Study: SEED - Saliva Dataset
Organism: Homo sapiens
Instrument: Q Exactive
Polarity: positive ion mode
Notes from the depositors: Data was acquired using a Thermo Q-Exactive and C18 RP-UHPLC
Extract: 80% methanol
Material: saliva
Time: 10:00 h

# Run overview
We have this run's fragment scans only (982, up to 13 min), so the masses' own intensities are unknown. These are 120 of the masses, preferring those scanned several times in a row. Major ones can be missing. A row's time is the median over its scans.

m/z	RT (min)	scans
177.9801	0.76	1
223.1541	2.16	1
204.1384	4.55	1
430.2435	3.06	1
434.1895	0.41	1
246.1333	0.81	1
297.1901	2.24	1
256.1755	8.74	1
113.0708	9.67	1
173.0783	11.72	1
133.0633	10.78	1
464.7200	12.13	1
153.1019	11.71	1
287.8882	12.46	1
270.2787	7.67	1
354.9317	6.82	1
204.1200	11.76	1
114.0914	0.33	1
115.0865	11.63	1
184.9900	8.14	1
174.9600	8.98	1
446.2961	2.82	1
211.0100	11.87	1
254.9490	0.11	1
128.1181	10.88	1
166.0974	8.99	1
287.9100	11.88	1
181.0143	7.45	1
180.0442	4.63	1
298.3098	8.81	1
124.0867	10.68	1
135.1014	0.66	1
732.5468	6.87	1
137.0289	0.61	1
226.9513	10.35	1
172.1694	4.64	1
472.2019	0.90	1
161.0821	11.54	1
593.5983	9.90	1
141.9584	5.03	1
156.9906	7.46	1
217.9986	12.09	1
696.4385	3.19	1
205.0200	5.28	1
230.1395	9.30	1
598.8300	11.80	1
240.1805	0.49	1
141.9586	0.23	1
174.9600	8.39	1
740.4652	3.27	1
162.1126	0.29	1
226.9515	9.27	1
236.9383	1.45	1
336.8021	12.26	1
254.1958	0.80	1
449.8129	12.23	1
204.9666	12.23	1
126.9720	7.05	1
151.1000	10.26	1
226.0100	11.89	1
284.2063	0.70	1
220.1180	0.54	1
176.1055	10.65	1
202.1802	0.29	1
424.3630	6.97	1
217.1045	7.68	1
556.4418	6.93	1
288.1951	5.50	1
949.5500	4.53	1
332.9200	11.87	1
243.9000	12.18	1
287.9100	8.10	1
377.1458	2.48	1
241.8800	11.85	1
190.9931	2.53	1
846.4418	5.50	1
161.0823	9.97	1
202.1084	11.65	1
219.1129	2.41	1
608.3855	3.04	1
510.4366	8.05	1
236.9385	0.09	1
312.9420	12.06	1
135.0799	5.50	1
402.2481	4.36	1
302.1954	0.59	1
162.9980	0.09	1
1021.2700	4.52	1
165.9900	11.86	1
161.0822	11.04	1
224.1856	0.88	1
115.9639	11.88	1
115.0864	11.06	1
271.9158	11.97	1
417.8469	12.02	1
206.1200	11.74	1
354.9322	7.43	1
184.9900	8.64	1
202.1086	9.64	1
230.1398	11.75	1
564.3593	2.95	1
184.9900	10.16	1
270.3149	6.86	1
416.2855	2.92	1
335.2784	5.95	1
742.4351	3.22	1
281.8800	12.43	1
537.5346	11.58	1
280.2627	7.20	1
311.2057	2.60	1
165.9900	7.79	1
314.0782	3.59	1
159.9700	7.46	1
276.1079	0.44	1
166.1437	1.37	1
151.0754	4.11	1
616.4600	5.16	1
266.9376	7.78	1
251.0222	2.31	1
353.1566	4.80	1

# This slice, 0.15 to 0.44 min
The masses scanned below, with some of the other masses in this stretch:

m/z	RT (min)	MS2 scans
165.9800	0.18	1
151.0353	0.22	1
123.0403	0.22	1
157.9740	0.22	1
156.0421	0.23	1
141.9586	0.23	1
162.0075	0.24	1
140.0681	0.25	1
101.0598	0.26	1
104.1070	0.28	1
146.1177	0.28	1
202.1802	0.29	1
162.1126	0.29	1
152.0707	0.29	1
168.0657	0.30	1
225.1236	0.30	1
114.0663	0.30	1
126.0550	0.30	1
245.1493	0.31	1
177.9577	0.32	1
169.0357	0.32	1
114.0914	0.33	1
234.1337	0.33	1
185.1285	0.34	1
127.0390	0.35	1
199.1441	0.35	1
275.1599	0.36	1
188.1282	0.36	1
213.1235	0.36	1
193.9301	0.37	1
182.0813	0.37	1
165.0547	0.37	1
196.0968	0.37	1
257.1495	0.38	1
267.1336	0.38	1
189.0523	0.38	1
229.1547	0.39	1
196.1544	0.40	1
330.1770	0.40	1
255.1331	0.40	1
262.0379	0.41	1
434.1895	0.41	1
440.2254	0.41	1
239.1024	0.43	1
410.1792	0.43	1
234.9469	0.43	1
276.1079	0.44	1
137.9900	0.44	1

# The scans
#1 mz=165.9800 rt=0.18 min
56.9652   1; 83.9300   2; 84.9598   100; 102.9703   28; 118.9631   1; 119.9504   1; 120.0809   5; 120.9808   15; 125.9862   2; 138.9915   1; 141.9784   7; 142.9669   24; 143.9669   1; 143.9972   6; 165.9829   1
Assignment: Likely inorganic or metal-containing ion. Confidence 0.80.

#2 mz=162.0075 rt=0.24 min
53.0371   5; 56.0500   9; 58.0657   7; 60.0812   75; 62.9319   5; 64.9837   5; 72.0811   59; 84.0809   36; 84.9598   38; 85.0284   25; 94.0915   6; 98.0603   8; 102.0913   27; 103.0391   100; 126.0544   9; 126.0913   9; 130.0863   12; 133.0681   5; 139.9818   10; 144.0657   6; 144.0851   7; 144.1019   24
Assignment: Likely inorganic or metal-containing ion. This scan alone may not settle the call. Confidence 0.78.

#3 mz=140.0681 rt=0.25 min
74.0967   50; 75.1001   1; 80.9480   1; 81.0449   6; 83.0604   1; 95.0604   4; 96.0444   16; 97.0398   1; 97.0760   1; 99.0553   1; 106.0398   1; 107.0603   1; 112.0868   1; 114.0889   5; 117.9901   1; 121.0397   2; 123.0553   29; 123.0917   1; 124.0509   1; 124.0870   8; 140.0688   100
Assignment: Small ions: 96.0444 C5H6NO+, 95.0604 C5H7N2+, 81.0449 C4H5N2+. No confident formula. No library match.

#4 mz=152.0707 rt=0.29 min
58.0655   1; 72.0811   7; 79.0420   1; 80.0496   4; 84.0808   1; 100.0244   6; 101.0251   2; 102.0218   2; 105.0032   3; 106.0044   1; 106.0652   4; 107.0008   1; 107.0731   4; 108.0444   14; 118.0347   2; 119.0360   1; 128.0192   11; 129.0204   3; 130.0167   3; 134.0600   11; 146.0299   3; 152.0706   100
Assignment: Ion C8H10NO2+, likely [M+H]+ of C8H9NO2; structure open. Confidence 0.82.
Fragment ions: 79.0420: C5H5N+• | 80.0496: C5H6N+ (C3H4O2 lost) | 106.0652: C7H8N+ (CH2O2 lost) | 107.0731: C7H9N+• | 108.0444: C6H6NO+ (C2H4O lost) | 134.0600: C8H8NO+ (H2O lost) | 152.0706: C8H10NO2+ (precursor)

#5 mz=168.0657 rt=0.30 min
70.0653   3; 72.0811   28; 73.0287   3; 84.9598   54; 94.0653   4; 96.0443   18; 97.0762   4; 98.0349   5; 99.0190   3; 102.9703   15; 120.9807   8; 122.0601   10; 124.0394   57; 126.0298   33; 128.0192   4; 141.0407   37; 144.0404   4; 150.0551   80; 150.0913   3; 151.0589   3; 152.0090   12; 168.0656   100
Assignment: Composition C8H10NO3+; not identified further.

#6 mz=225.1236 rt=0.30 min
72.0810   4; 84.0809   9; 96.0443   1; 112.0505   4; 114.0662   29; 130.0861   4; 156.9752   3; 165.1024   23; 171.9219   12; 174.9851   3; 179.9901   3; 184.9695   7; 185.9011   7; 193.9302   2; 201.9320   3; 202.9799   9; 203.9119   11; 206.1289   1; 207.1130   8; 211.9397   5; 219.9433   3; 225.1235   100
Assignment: Tentative composition C11H17N2O3+. This scan alone may not settle the call.

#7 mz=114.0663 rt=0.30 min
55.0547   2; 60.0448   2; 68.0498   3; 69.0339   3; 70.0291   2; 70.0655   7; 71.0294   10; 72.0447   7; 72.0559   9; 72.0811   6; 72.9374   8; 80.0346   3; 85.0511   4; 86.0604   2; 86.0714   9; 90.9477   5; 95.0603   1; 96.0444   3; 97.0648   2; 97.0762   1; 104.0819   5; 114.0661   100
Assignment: Tentative composition C4H8N3O+.

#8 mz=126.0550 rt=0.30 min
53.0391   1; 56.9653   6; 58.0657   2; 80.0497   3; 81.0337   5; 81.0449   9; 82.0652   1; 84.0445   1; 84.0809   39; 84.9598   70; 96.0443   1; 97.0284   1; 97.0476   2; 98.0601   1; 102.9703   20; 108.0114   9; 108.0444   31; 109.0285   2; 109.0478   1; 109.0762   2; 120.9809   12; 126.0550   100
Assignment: Ion C6H8NO2+, likely [M+H]+ of C6H7NO2; structure open.

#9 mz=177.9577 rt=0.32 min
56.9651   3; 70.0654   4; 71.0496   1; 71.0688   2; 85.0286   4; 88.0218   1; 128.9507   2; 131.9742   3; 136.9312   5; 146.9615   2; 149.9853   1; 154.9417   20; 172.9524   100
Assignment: Likely inorganic or metal-containing ion. Confidence 0.80.

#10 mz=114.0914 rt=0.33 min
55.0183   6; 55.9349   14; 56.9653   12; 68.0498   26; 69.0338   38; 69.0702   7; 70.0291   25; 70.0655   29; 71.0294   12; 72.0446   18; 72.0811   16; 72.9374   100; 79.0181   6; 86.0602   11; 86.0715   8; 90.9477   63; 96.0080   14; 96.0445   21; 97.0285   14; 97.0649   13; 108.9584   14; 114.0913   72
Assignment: Tentative composition C6H12NO+.

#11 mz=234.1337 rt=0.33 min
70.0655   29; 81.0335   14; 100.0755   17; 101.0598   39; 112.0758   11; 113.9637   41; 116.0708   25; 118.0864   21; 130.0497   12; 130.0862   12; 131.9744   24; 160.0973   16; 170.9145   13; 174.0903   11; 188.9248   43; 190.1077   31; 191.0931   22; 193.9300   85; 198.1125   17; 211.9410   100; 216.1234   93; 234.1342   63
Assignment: Ion C10H20NO5+, likely [M+H]+ of C10H19NO5; structure open. Confidence 0.82.
Fragment ions: 70.0655: C4H8N+ | 81.0335: C5H5O+ | 100.0755: C5H10NO+ | 101.0598: C5H9O2+ | 112.0758: C6H10NO+ | 116.0708: C5H10NO2+ | 118.0864: C5H12NO2+ | 130.0497: C5H8NO3+ | 130.0862: C6H12NO2+ | 160.0973: C7H14NO3+ (C3H6O2 lost) | 190.1077: C8H16NO4+ (C2H4O lost) | 198.1125: C10H16NO3+ (2 H2O lost) | 216.1234: C10H18NO4+ (H2O lost) | 234.1342: C10H20NO5+ (precursor)

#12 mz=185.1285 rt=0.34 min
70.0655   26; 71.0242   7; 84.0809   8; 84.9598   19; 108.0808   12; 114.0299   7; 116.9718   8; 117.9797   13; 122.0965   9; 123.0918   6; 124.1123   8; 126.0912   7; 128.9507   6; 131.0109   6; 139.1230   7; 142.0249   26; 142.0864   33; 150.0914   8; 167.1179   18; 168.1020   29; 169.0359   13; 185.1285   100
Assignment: Ion C9H17N2O2+, likely [M+H]+ of C9H16N2O2; structure open. Confidence 0.80.
Fragment ions: 70.0655: C4H8N+ | 71.0242: C2H3N2O+ | 84.0809: C5H10N+ | 108.0808: C7H10N+ (C2H7NO2 lost) | 122.0965: C8H12N+ (CH5NO2 lost) | 123.0918: C7H11N2+ (C2H6O2 lost) | 124.1123: C8H14N+ (CH3NO2 lost) | 126.0912: C7H12NO+ (C2H5NO lost) | 139.1230: C8H15N2+ (CH2O2 lost) | 142.0864: C7H12NO2+ (C2H5N lost) | 150.0914: C9H12NO+ (H2O + NH3 lost) | 167.1179: C9H15N2O+ (H2O lost) | 168.1020: C9H14NO2+ (NH3 lost) | 185.1285: C9H17N2O2+ (precursor)

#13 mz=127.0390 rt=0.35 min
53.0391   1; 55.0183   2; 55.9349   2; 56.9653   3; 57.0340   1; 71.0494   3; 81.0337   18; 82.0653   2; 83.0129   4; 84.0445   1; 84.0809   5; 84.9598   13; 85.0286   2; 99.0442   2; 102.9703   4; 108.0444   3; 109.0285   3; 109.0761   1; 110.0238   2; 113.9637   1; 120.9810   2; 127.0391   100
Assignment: Losses from the precursor: H2O to 109.0285, C2H2O to 85.0286, CH2O2 to 81.0337. Small ions: 109.0285 C6H5O2+, 99.0442 C5H7O2+, 85.0286 C4H5O2+, 83.0129 C4H3O2+, 81.0337 C5H5O+, 71.0494 C4H7O+, 57.0340 C3H5O+, 55.0183 C3H3O+, 53.0391 C4H5+. No confident formula. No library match.

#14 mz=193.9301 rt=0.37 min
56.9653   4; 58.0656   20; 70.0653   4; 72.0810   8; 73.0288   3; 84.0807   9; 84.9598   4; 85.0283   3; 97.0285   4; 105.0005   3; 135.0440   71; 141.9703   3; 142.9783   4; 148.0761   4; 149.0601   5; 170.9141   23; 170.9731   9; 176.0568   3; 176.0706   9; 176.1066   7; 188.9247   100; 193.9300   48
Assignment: No confident formula. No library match.

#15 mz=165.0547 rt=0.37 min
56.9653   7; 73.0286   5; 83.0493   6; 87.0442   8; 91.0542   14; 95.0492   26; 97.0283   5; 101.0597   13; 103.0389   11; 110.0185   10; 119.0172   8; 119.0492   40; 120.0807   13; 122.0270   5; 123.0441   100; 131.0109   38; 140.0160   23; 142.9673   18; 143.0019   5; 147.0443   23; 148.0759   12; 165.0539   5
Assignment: Losses from the precursor: H2O to 147.0443, C2H2O to 123.0441, CH2O2 to 119.0492, C2H2O3 to 91.0542. Small ions: 91.0542 C7H7+, 87.0442 C4H7O2+, 83.0493 C5H7O+. No confident formula. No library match.

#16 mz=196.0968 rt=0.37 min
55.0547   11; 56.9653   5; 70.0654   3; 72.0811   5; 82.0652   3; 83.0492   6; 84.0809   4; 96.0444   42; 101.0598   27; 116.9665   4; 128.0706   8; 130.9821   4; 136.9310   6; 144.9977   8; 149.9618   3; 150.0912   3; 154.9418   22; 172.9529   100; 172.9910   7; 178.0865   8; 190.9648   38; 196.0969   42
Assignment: Composition C10H14NO3+; not identified further. Much of the strong signal is not assigned to this ion.

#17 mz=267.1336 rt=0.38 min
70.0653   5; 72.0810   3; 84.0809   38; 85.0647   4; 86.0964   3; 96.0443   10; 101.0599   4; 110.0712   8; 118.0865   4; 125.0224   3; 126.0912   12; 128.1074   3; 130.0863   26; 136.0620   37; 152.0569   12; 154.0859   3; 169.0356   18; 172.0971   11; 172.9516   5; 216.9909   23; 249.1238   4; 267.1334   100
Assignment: Ion C13H19N2O4+, likely [M+H]+ of C13H18N2O4; structure open. This scan alone may not settle the call. Confidence 0.77.
Fragment ions: 70.0653: C4H8N+ | 72.0810: C4H10N+ | 84.0809: C5H10N+ | 85.0647: C5H9O+ | 86.0964: C5H12N+ | 96.0443: C5H6NO+ | 101.0599: C5H9O2+ | 118.0865: C5H12NO2+ | 125.0224: C6H5O3+ | 126.0912: C7H12NO+ | 128.1074: C7H14NO+ | 130.0863: C6H12NO2+ | 154.0859: C8H12NO2+ | 172.0971: C8H14NO3+ (C5H5NO lost) | 249.1238: C13H17N2O3+ (H2O lost) | 267.1334: C13H19N2O4+ (precursor)

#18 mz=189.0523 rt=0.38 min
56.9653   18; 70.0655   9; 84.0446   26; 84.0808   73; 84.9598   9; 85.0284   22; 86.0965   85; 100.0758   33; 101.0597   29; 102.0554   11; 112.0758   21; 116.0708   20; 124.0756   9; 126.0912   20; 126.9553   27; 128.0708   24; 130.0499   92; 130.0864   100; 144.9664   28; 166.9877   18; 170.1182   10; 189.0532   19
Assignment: Small ions: 130.0499 C5H8NO3+, 112.0758 C6H10NO+, 102.0554 C4H8NO2+, 100.0758 C5H10NO+, 85.0284 C4H5O2+, 84.0808 C5H10N+, 84.0446 C4H6NO+, 70.0655 C4H8N+. Possible markers: 84.0808 (lysine or pipecolate immonium), 84.0446 (glutamate or glutamine fragment). No confident formula. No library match.

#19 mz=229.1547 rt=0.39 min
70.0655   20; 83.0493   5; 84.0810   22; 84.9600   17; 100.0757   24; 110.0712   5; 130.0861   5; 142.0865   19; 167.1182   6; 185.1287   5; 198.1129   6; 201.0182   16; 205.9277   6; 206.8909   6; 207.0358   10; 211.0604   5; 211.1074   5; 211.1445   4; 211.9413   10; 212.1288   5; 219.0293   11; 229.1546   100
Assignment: Ion C11H21N2O3+, likely [M+H]+ of C11H20N2O3; structure open. Confidence 0.78.
Fragment ions: 70.0655: C4H8N+ | 83.0493: C5H7O+ | 84.0810: C5H10N+ | 100.0757: C5H10NO+ | 130.0861: C6H12NO2+ (C5H9NO lost) | 142.0865: C7H12NO2+ (C4H9NO lost) | 167.1182: C9H15N2O+ (C2H6O2 lost) | 185.1287: C9H17N2O2+ (C2H4O lost) | 198.1129: C10H16NO3+ (CH5N lost) | 211.1445: C11H19N2O2+ (H2O lost) | 212.1288: C11H18NO3+ (NH3 lost) | 229.1546: C11H21N2O3+ (precursor)

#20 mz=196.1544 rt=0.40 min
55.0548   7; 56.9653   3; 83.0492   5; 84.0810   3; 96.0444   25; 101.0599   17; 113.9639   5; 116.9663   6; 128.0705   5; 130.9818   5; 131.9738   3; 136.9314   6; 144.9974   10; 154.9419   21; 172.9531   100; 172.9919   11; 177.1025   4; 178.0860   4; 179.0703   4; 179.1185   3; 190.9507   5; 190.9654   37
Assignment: Tentative composition C8H22NO4+. This ion alone may not settle the call. Much of the strong signal is not assigned to this ion.

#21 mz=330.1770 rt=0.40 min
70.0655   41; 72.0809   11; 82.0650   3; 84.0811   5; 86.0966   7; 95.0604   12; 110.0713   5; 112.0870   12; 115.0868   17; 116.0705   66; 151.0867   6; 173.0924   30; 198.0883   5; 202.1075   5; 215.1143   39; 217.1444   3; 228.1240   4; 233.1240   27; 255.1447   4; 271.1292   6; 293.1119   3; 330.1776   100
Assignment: Tentative composition C13H24N5O5+. Confidence 0.80.
Fragment ions: 70.0655: C4H8N+ | 72.0809: C4H10N+ | 82.0650: C5H8N+ | 84.0811: C5H10N+ | 86.0966: C5H12N+ | 95.0604: C5H7N2+ | 110.0713: C5H8N3+ | 112.0870: C5H10N3+ | 115.0868: C5H11N2O+ | 116.0705: C5H10NO2+ | 151.0867: C8H11N2O+ | 173.0924: C7H13N2O3+ | 198.0883: C8H12N3O3+ | 202.1075: C9H16NO4+ | 215.1143: C8H15N4O3+ | 233.1240: C8H17N4O4+ (C5H7NO lost) | 255.1447: C11H19N4O3+ (C2H5NO2 lost) | 271.1292: C12H19N2O5+ (CH5N3 lost) | 330.1776: C13H24N5O5+ (precursor)

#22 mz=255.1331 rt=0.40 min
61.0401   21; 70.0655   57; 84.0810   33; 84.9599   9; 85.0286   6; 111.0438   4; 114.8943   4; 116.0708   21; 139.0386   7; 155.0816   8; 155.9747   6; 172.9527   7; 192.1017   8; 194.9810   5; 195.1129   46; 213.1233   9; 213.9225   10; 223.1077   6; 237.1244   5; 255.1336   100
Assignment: Tentative composition C12H19N2O4+. This scan alone may not settle the call. Confidence 0.81.
Ranked candidates for C12H15NO4 [M+NH4]+: 3-(4-hydroxyphenyl)-2-(propanoylamino)propanoic acid, CCC(=O)NC(Cc1ccc(O)cc1)C(=O)O: 23% | methyl (2S)-2-acetamido-3-(4-hydroxyphenyl)propanoate, COC(=O)C(Cc1ccc(O)cc1)NC(C)=O: 4% | none of these: 73%
Fragment ions: 70.0655: C4H8N+ | 84.0810: C5H10N+ | 85.0286: C4H5O2+ | 111.0438: C6H7O2+ | 116.0708: C5H10NO2+ | 139.0386: C7H7O3+ | 155.0816: C7H11N2O2+ | 192.1017: C11H14NO2+ (CH5NO2 lost) | 195.1129: C10H15N2O2+ (C2H4O2 lost) | 213.1233: C10H17N2O3+ (C2H2O lost) | 223.1077: C11H15N2O3+ (CH4O lost) | 237.1244: C12H17N2O3+ (H2O lost) | 255.1336: C12H19N2O4+ (precursor)

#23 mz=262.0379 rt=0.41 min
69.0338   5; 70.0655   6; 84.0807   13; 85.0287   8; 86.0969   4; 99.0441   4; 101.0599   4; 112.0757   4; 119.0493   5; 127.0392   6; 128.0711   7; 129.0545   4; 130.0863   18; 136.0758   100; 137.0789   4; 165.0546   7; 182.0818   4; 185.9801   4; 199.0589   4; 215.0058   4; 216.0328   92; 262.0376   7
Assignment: [M+H]+ of C9H11NO6S; best candidate, uncertain: tyrosine O-sulfate, NC(Cc1ccc(OS(=O)(=O)O)cc1)C(=O)O. Confidence 0.52.
Ranked candidates for C9H11NO6S [M+H]+: tyrosine O-sulfate, NC(Cc1ccc(OS(=O)(=O)O)cc1)C(=O)O: 52% | N-sulfotyrosine, O=C(O)C(Cc1ccc(O)cc1)NS(=O)(=O)O: 4% | none of these: 44%
Fragment ions: 69.0338: C4H5O+ | 70.0655: C4H8N+ | 84.0807: C5H10N+ | 85.0287: C4H5O2+ | 99.0441: C5H7O2+ | 112.0757: C6H10NO+ | 119.0493: C8H7O+ | 127.0392: C6H7O3+ | 128.0711: C6H10NO2+ | 130.0863: C6H12NO2+ | 136.0758: C8H10NO+ | 165.0546: C9H9O3+ (H3NO3S lost) | 182.0818: C9H12NO3+ (SO3 lost) | 216.0328: C8H10NO4S+ (CH2O2 lost) | 262.0376: C9H12NO6S+ (precursor)

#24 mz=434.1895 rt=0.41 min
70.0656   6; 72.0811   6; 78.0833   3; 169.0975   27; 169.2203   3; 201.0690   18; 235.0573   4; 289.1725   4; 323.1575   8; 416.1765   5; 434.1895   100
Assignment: Tentative composition C17H32N5O4S2+. Confidence 0.64.
Fragment ions: 70.0656: C4H8N+ | 72.0811: C4H10N+ | 169.0975: C8H13N2O2+ | 323.1575: C12H27N4O2S2+ | 416.1765: C17H30N5O3S2+ (H2O lost) | 434.1895: C17H32N5O4S2+ (precursor)

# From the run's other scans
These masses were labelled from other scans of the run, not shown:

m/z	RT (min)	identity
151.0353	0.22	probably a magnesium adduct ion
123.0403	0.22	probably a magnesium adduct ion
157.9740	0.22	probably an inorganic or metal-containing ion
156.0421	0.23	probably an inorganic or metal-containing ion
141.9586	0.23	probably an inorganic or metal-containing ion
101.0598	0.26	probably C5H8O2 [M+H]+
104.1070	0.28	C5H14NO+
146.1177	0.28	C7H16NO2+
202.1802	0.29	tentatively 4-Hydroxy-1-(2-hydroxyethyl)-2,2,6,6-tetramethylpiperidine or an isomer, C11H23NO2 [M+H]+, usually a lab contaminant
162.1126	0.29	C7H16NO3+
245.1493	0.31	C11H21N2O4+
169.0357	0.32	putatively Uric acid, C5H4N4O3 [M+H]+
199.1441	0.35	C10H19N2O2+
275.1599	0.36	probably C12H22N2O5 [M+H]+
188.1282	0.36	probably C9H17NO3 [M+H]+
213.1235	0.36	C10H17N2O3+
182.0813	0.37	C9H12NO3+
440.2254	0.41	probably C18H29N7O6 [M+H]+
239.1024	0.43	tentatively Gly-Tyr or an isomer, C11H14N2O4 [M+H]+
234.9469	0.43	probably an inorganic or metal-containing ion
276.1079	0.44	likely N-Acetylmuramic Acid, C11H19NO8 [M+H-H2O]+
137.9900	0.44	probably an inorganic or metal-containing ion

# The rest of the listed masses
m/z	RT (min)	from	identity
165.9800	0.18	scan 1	probably an inorganic or metal-containing ion
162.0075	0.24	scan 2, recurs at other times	probably an inorganic or metal-containing ion (perhaps background, or a peak's tail)
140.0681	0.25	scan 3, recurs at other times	not assigned (perhaps background, or a peak's tail)
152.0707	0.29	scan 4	probably C8H9NO2 [M+H]+
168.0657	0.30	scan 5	probably C8H10NO3+
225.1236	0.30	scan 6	tentatively C11H17N2O3+
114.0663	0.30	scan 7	tentatively C4H8N3O+
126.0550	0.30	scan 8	probably C6H7NO2 [M+H]+
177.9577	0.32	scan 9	probably an inorganic or metal-containing ion
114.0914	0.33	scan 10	tentatively C6H12NO+
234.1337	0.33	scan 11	probably C10H19NO5 [M+H]+
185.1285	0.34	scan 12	probably C9H16N2O2 [M+H]+
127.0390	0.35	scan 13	not assigned
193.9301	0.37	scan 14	not assigned
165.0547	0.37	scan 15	not assigned
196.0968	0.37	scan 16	probably C10H14NO3+ (the spectrum may be mixed)
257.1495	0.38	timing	probably [M+H-H2O]+ of the molecule that gives 275.1599 (C12H22N2O5)
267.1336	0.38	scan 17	probably C13H18N2O4 [M+H]+
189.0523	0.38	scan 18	not assigned
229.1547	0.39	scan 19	probably C11H20N2O3 [M+H]+
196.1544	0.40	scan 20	tentatively C8H22NO4+ (the spectrum may be mixed)
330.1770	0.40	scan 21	tentatively C13H24N5O5+
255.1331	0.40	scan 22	tentatively C12H19N2O4+
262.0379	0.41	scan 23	tentatively tyrosine O-sulfate, C9H11NO6S [M+H]+
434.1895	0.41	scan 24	tentatively C17H32N5O4S2+
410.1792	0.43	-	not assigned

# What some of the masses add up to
- At 0.36 min, 2 masses probably come from one molecule, C12H22N2O5: 275.1599 [M+H]+ and 257.1495 [M+H-H2O]+.